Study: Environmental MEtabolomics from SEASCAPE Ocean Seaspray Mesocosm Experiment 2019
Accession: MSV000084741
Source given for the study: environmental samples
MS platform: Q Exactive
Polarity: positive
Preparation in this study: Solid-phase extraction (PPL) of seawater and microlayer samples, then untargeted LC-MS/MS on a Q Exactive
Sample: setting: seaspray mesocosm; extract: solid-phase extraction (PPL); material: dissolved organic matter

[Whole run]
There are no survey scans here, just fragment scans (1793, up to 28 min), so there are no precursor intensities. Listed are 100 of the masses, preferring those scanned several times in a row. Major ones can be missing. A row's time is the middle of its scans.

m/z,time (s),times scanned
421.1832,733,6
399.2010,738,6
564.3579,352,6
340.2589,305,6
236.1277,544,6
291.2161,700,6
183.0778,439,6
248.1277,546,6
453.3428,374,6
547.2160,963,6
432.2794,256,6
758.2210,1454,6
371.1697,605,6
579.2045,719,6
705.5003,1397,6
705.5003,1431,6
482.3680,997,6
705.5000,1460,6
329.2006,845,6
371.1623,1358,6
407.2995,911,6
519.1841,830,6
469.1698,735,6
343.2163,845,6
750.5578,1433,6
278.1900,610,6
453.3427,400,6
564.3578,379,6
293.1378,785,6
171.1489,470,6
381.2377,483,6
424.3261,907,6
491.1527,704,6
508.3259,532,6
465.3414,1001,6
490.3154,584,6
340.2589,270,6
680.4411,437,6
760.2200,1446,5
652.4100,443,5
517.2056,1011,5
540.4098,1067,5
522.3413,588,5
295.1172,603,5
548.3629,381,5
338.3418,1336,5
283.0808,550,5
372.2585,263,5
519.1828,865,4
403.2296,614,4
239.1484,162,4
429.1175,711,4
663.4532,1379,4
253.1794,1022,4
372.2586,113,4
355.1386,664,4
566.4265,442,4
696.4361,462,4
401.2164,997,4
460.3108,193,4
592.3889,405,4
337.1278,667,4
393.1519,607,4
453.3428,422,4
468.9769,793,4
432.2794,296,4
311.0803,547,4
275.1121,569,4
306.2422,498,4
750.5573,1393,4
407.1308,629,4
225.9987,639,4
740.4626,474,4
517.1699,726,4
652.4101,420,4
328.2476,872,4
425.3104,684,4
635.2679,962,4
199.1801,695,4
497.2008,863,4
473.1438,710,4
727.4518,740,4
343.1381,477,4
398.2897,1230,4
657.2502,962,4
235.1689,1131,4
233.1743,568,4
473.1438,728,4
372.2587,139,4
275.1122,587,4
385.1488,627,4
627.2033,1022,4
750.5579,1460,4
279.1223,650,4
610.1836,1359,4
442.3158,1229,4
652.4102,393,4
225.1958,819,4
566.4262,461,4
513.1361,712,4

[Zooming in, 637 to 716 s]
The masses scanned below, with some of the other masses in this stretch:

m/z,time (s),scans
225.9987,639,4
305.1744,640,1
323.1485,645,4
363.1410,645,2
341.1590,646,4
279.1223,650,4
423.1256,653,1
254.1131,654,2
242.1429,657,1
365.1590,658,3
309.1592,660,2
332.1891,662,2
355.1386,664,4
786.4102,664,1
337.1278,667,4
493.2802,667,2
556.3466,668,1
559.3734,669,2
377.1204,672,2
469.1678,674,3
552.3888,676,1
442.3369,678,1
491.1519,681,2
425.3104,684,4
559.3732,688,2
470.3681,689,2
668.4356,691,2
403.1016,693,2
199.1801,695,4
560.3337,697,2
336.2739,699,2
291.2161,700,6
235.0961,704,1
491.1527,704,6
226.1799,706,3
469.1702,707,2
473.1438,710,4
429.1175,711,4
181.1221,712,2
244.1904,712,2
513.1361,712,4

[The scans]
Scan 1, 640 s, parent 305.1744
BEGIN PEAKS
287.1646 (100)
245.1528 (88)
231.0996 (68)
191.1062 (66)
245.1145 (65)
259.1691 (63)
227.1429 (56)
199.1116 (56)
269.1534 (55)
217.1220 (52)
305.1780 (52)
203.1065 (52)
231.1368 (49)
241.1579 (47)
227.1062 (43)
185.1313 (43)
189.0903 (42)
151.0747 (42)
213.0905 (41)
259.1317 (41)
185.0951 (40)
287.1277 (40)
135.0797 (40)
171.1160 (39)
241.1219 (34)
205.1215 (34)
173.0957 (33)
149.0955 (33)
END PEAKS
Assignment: Composition C18H25O4+; not identified further.
Peak formulas, by exact mass: 135.0797 C9H11O+; 149.0955 C10H13O+; 151.0747 C9H11O2+; 171.1160 C13H15+; 173.0957 C12H13O+; 185.0951 C13H13O+; 185.1313 C14H17+; 189.0903 C12H13O2+; 191.1062 C12H15O2+; 199.1116 C14H15O+; 203.1065 C13H15O2+; 205.1215 C13H17O2+; 217.1220 C14H17O2+ (C4H8O2 lost); 227.1062 C15H15O2+; 227.1429 C16H19O+ (C2H6O3 lost); 231.1368 C15H19O2+ (C3H6O2 lost); 241.1219 C16H17O2+; 241.1579 C17H21O+ (CH2O2 + H2O lost); 245.1528 C16H21O2+ (C2H4O2 lost); 259.1317 C16H19O3+ (C2H6O lost); 259.1691 C17H23O2+ (CH2O2 lost); 269.1534 C18H21O2+ (2 H2O lost)

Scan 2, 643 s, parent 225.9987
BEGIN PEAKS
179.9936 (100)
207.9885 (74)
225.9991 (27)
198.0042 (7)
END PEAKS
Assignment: [M+H]+ of C9H7NO2S2, probably 2-(1,3-benzothiazol-2-ylsulfanyl)acetic acid, O=C(O)CSc1nc2ccccc2s1.
Peak formulas, by exact mass: 179.9936 C8H6NS2+ (CH2O2 lost); 198.0042 C8H8NOS2+ (CO lost); 207.9885 C9H6NOS2+ (H2O lost); 225.9991 precursor
Ranked candidates for C9H7NO2S2 [M+H]+: 2-(1,3-benzothiazol-2-ylsulfanyl)acetic acid, O=C(O)CSc1nc2ccccc2s1: 79%; none of these: 21%

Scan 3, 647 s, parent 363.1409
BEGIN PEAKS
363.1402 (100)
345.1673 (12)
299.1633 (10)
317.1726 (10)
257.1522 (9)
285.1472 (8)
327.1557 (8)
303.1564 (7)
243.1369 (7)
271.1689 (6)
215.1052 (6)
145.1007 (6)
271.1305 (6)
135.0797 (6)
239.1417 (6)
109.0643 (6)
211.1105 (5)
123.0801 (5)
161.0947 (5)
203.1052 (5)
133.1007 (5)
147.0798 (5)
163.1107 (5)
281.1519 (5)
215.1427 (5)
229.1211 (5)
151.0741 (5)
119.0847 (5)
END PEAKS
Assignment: Best ion formula, uncertain: C17H24NaO7+. A better scan would help confirm this.
Peak formulas, by exact mass: 109.0643 C7H9O+; 119.0847 C9H11+; 123.0801 C8H11O+; 133.1007 C10H13+; 135.0797 C9H11O+; 145.1007 C11H13+; 147.0798 C10H11O+; 151.0741 C9H11O2+; 163.1107 C11H15O+; 211.1105 C15H15O+; 215.1052 C14H15O2+; 215.1427 C15H19O+; 229.1211 C15H17O2+; 243.1369 C16H19O2+; 271.1305 C15H20NaO3+ (C2H4O4 lost); 363.1402 precursor

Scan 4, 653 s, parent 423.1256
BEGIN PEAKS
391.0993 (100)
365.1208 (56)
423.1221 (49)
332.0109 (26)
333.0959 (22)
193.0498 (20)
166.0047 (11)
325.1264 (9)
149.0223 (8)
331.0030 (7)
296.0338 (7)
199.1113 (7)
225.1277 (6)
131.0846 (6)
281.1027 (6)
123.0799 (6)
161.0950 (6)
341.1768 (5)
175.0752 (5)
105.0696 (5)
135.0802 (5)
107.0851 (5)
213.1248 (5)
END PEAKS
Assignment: Ion C18H24NaO10+, likely [M+Na]+ of C18H24O10; structure open.
Peak formulas, by exact mass: 105.0696 C8H9+; 107.0851 C8H11+; 123.0799 C8H11O+; 131.0846 C10H11+; 135.0802 C9H11O+; 149.0223 C8H5O3+; 161.0950 C11H13O+; 175.0752 C11H11O2+; 193.0498 C10H9O4+; 199.1113 C14H15O+; 213.1248 C13H18NaO+; 225.1277 C16H17O+; 333.0959 C17H17O7+; 365.1208 C16H22NaO8+ (C2H2O2 lost); 391.0993 C17H20NaO9+ (CH4O lost); 423.1221 precursor

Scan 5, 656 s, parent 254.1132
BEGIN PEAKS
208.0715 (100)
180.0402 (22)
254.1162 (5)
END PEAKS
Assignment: Ion C11H16N3O4+, likely [M+H]+ of C11H15N3O4; structure open.
Peak formulas, by exact mass: 180.0402 C7H6N3O3+ (C4H10O lost); 208.0715 C9H10N3O3+ (C2H6O lost)
Ranked candidates for C11H15N3O4 [M+H]+: diethyl 2-[(1H-pyrazol-5-ylamino)methylidene]propanedioate, CCOC(=O)C(=CNc1ccn[nH]1)C(=O)OCC: 6%; diethyl 2,6-diaminopyridine-3,5-dicarboxylate, CCOC(=O)c1cc(C(=O)OCC)c(N)nc1N: 5%; none of these: 89%

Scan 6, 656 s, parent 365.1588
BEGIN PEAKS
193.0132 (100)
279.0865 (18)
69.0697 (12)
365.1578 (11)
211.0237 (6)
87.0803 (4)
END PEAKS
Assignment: Best ion formula, uncertain: C19H25O7+.
Peak formulas, by exact mass: 69.0697 C5H9+; 193.0132 C9H5O5+; 211.0237 C9H7O6+; 279.0865 C14H15O6+ (C5H10O lost); 365.1578 precursor

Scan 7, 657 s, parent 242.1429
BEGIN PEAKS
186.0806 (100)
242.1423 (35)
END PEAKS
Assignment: [M+H]+ of C10H19N5S, probably Terbutryn, CCNc1nc(NC(C)(C)C)nc(SC)n1. A better scan would help confirm this.
Peak formulas, by exact mass: 186.0806 C6H12N5S+ (C4H8 lost); 242.1423 precursor
Ranked candidates for C10H19N5S [M+H]+: Terbutryn, CCNc1nc(NC(C)(C)C)nc(SC)n1: 86%; none of these: 14%

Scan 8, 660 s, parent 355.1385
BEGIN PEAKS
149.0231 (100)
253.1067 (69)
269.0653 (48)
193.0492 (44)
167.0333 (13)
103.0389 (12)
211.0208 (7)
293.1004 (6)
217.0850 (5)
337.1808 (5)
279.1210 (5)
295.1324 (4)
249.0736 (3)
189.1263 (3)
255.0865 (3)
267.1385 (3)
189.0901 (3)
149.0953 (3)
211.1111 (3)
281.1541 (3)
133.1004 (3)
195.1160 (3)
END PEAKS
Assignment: Ion C17H23O8+, likely [M+H]+ of C17H22O8; structure open. Likely class: Benzene and substituted derivatives.
Peak formulas, by exact mass: 103.0389 C4H7O3+; 149.0231 C8H5O3+; 167.0333 C8H7O4+; 193.0492 C10H9O4+; 217.0850 C13H13O3+; 253.1067 C13H17O5+; 269.0653 C12H13O7+ (C5H10O lost); 293.1004 C15H17O6+ (C2H6O2 lost)

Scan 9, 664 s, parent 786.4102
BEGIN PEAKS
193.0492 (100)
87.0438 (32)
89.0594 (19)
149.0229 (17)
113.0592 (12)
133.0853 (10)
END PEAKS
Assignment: Best ion formula, uncertain: C35H64NO18+.
Peak formulas, by exact mass: 87.0438 C4H7O2+; 89.0594 C4H9O2+; 113.0592 C6H9O2+; 133.0853 C6H13O3+; 149.0229 C8H5O3+; 193.0492 C10H9O4+

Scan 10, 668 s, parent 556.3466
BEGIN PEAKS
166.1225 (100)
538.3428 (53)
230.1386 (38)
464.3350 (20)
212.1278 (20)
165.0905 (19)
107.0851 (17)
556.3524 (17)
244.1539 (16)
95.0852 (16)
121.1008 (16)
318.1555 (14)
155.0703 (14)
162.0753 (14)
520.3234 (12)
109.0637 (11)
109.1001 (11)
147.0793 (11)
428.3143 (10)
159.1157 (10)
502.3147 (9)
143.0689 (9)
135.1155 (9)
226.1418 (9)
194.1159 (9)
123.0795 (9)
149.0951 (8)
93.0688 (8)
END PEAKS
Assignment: Composition C29H50NO9+; not identified further. A better scan would help confirm this.
Peak formulas, by exact mass: 93.0688 C7H9+; 95.0852 C7H11+; 107.0851 C8H11+; 109.0637 C7H9O+; 109.1001 C8H13+; 121.1008 C9H13+; 123.0795 C8H11O+; 147.0793 C10H11O+; 149.0951 C10H13O+; 155.0703 C8H11O3+; 159.1157 C12H15+; 162.0753 C6H12NO4+; 165.0905 C10H13O2+; 166.1225 C10H16NO+; 212.1278 C11H18NO3+; 230.1386 C11H20NO4+; 244.1539 C12H22NO4+; 428.3143 C27H42NO3+; 464.3350 C27H46NO5+ (C2H4O4 lost); 502.3147 C29H44NO6+ (3 H2O lost); 556.3524 precursor

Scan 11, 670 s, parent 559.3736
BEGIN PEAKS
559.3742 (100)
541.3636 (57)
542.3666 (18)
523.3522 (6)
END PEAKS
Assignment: Best ion formula, uncertain: C32H51N2O6+.
Peak formulas, by exact mass: 523.3522 C32H47N2O4+ (2 H2O lost); 541.3636 C32H49N2O5+ (H2O lost); 559.3742 precursor
Ranked candidates for C32H50N2O6 [M+H]+: CC1CC(C)CC(C)C(O)C(C#N)=CC=CCC(C2CCCC2C(=O)N2CCOCC2)OC(=O)CC(O)C(C)C1: 12%; CC1(C)CC(C(CC(=O)O)NC(=O)CON=C2C=C3CCC4C(CCC5(C)C4CCC5(C)O)C3(C)CC2)CCO1: 4%; none of these: 84%

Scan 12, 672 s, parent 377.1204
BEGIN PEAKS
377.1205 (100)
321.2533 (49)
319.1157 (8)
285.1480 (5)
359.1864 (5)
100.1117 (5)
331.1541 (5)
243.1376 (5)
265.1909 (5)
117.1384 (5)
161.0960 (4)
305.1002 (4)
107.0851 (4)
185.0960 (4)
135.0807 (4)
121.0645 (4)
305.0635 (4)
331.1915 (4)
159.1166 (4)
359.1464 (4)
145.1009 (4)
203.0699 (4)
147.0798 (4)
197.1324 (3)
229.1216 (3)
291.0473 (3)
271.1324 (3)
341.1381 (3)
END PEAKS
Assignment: Composition C17H22NaO8+; not identified further. A better scan would help confirm this.

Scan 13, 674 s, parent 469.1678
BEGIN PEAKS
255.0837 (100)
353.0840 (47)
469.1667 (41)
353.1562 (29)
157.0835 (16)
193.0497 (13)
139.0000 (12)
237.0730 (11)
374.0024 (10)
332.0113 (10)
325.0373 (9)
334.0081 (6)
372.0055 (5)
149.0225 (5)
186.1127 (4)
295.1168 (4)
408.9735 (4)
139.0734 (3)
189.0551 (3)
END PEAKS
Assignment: Best ion formula, uncertain: C20H30NaO11+.
Peak formulas, by exact mass: 139.0000 C4H4NaO4+; 149.0225 C8H5O3+; 157.0835 C6H14NaO3+; 193.0497 C10H9O4+; 237.0730 C10H14NaO5+; 255.0837 C10H16NaO6+; 353.0840 C14H18NaO9+; 353.1562 C16H26NaO7+; 469.1667 precursor

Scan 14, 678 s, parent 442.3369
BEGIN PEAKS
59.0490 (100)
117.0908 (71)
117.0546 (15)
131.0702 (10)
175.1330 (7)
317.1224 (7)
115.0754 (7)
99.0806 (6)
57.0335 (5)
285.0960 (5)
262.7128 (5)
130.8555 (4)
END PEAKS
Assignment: [M+NH4]+ of C21H44O8, probably PPG (7), CC(O)COC(C)COC(C)COC(C)COC(C)COC(C)COC(C)CO. Likely class: Organooxygen compounds.
Peak formulas, by exact mass: 57.0335 C3H5O+; 59.0490 C3H7O+; 99.0806 C6H11O+; 115.0754 C6H11O2+; 117.0546 C5H9O3+; 117.0908 C6H13O2+; 131.0702 C6H11O3+; 175.1330 C9H19O3+
Ranked candidates for C21H44O8 [M+NH4]+: PPG (7), CC(O)COC(C)COC(C)COC(C)COC(C)COC(C)COC(C)CO: 83%; CC(O)COCC(C)OCC(C)OCC(C)OCC(C)OCC(C)OCC(C)O: 3%; none of these: 14%

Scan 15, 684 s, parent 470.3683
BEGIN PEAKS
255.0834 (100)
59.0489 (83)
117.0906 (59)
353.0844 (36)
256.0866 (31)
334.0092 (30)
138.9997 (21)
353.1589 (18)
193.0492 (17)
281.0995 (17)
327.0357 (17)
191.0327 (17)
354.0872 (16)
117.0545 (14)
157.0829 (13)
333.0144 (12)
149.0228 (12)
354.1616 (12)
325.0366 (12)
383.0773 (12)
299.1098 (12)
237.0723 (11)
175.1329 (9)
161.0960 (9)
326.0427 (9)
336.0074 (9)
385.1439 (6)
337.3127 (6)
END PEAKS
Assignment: Ion C23H52NO8+, likely [M+NH4]+ of C23H48O8; structure open. Much of the strong signal is not assigned to this ion.

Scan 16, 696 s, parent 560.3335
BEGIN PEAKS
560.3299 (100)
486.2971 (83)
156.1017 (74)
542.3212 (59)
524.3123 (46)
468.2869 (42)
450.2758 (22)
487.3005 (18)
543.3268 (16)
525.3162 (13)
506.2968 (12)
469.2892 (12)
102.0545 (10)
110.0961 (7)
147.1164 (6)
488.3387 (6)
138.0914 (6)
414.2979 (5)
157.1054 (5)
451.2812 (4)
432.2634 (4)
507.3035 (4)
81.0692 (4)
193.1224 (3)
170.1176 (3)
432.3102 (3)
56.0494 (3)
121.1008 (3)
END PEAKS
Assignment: Losses from the precursor: 2 H2O to 524.3123. Fragments with one fitting formula: 156.1017 C8H14NO2+, 147.1164 C11H15+, 138.0914 C8H12NO+, 110.0961 C7H12N+, 102.0545 C4H8NO2+. No formula scored well. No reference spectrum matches.

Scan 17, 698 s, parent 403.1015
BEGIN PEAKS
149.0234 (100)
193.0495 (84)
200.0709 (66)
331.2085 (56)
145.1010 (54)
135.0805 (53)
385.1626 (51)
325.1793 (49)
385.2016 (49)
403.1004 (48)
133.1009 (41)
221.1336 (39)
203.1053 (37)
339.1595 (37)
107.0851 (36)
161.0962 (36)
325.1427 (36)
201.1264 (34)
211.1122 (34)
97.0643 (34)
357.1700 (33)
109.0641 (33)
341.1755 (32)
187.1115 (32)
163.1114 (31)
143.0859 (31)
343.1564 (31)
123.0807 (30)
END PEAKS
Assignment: Best ion formula, uncertain: C20H19O9+.
Peak formulas, by exact mass: 97.0643 C6H9O+; 107.0851 C8H11+; 109.0641 C7H9O+; 123.0807 C8H11O+; 133.1009 C10H13+; 135.0805 C9H11O+; 143.0859 C11H11+; 145.1010 C11H13+; 149.0234 C8H5O3+; 161.0962 C11H13O+; 187.1115 C13H15O+; 193.0495 C10H9O4+; 203.1053 C13H15O2+; 211.1122 C15H15O+; 403.1004 precursor
Ranked candidates for C20H18O9 [M+H]+: O=C(O)c1ccc(C(=O)OCCOC(=O)c2ccc(C(=O)OCCO)cc2)cc1: 14%; O=C(O)c1ccccc1C(=O)OCCOCCOC(=O)c1ccccc1C(=O)O: 9%; none of these: 77%

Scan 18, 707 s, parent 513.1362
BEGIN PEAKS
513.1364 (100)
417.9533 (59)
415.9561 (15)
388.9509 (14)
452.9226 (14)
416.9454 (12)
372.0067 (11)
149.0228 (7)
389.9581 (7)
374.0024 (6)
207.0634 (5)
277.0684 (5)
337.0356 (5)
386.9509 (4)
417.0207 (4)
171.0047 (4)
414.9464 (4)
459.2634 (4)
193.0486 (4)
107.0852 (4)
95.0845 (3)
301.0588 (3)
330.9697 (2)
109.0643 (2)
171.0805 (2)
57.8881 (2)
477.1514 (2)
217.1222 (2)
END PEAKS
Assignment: Best ion formula, uncertain: C24H26NaO11+. Much of the strong signal is not assigned to this ion.

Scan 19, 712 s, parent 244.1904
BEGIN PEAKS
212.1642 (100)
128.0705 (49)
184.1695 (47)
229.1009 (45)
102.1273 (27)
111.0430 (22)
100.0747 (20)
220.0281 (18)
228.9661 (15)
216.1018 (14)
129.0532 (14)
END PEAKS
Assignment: Ion C13H26NO3+, likely [M+H]+ of C13H25NO3; structure open.
Peak formulas, by exact mass: 100.0747 C5H10NO+; 102.1273 C6H16N+; 111.0430 C6H7O2+; 128.0705 C6H10NO2+; 184.1695 C11H22NO+ (C2H4O2 lost); 212.1642 C12H22NO2+ (CH4O lost)
Ranked candidates for C13H25NO3 [M+H]+: 7-(hexylamino)-7-oxoheptanoic acid, CCCCCCNC(=O)CCCCCC(=O)O: 12%; none of these: 88%

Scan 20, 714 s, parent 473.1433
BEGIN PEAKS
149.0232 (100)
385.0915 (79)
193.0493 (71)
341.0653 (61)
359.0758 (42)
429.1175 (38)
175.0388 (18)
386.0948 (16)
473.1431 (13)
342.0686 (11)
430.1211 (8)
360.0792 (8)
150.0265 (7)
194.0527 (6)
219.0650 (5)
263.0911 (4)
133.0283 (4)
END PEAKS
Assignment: [M+H]+ of C24H24O10; a weak lead is O=C1OCCOCCOC(=O)c2cccc(c2)C(=O)OCCOCCOC(=O)c2cccc1c2 or something close to it.
Peak formulas, by exact mass: 149.0232 C8H5O3+; 175.0388 C10H7O3+; 193.0493 C10H9O4+; 219.0650 C12H11O4+; 341.0653 C18H13O7+; 359.0758 C18H15O8+; 385.0915 C20H17O8+ (C4H8O2 lost); 429.1175 C22H21O9+ (C2H4O lost); 473.1431 precursor

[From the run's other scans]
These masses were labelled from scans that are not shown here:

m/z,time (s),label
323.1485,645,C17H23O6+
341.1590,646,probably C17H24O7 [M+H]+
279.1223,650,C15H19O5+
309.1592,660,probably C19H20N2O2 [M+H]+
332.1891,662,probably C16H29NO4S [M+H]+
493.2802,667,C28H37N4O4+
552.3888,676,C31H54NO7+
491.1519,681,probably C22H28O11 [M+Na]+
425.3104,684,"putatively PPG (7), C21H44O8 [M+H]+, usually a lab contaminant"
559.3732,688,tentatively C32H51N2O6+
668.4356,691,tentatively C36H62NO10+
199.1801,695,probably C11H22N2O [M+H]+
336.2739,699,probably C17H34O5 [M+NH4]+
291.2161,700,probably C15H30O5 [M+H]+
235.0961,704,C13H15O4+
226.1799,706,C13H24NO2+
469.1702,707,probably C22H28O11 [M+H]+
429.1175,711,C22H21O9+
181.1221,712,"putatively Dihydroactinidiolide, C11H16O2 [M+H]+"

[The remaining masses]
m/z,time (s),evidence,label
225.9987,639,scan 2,"likely 2-(1,3-benzothiazol-2-ylsulfanyl)acetic acid, C9H7NO2S2 [M+H]+, usually a lab contaminant"
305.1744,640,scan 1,C18H25O4+
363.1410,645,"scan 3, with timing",probably [M+Na]+ of the molecule that gives 341.1590 (C17H24O7)
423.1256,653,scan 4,probably C18H24O10 [M+Na]+
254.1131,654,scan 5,probably C11H15N3O4 [M+H]+
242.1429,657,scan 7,"likely Terbutryn, C10H19N5S [M+H]+"
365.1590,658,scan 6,tentatively C19H25O7+
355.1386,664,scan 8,probably C17H22O8 [M+H]+
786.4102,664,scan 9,tentatively C35H64NO18+
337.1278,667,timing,probably [M+H-H2O]+ of the molecule that gives 355.1386 (C17H22O8)
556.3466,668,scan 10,probably C29H50NO9+
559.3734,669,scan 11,tentatively C32H51N2O6+
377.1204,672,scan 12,probably C17H22NaO8+
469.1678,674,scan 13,tentatively C20H30NaO11+
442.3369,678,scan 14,"likely PPG (7), C21H44O8 [M+NH4]+, usually a lab contaminant"
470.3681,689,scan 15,probably C23H48O8 [M+NH4]+ (the spectrum may be mixed)
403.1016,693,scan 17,tentatively C20H19O9+
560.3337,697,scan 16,no label
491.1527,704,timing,probably [M+Na]+ of the molecule that gives 469.1702 (C22H28O11)
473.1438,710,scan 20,"tentatively O=C1OCCOCCOC(=O)c2cccc(c2)C(=O)OCCOCCOC(=O)c2cccc1c2 or an isomer, C24H24O10 [M+H]+, usually a lab contaminant"
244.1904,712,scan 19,probably C13H25NO3 [M+H]+
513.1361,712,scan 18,tentatively C24H26NaO11+ (the spectrum may be mixed)

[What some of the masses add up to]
- At 646 s, 2 masses probably come from one molecule, C17H24O7: 341.1590 [M+H]+ and 363.1410 [M+Na]+.
- At 664 s, 2 masses probably come from one molecule, C17H22O8: 355.1386 [M+H]+ and 337.1278 [M+H-H2O]+.
- At 707 s, 2 masses probably come from one molecule, C22H28O11: 469.1702 [M+H]+ and 491.1527 [M+Na]+.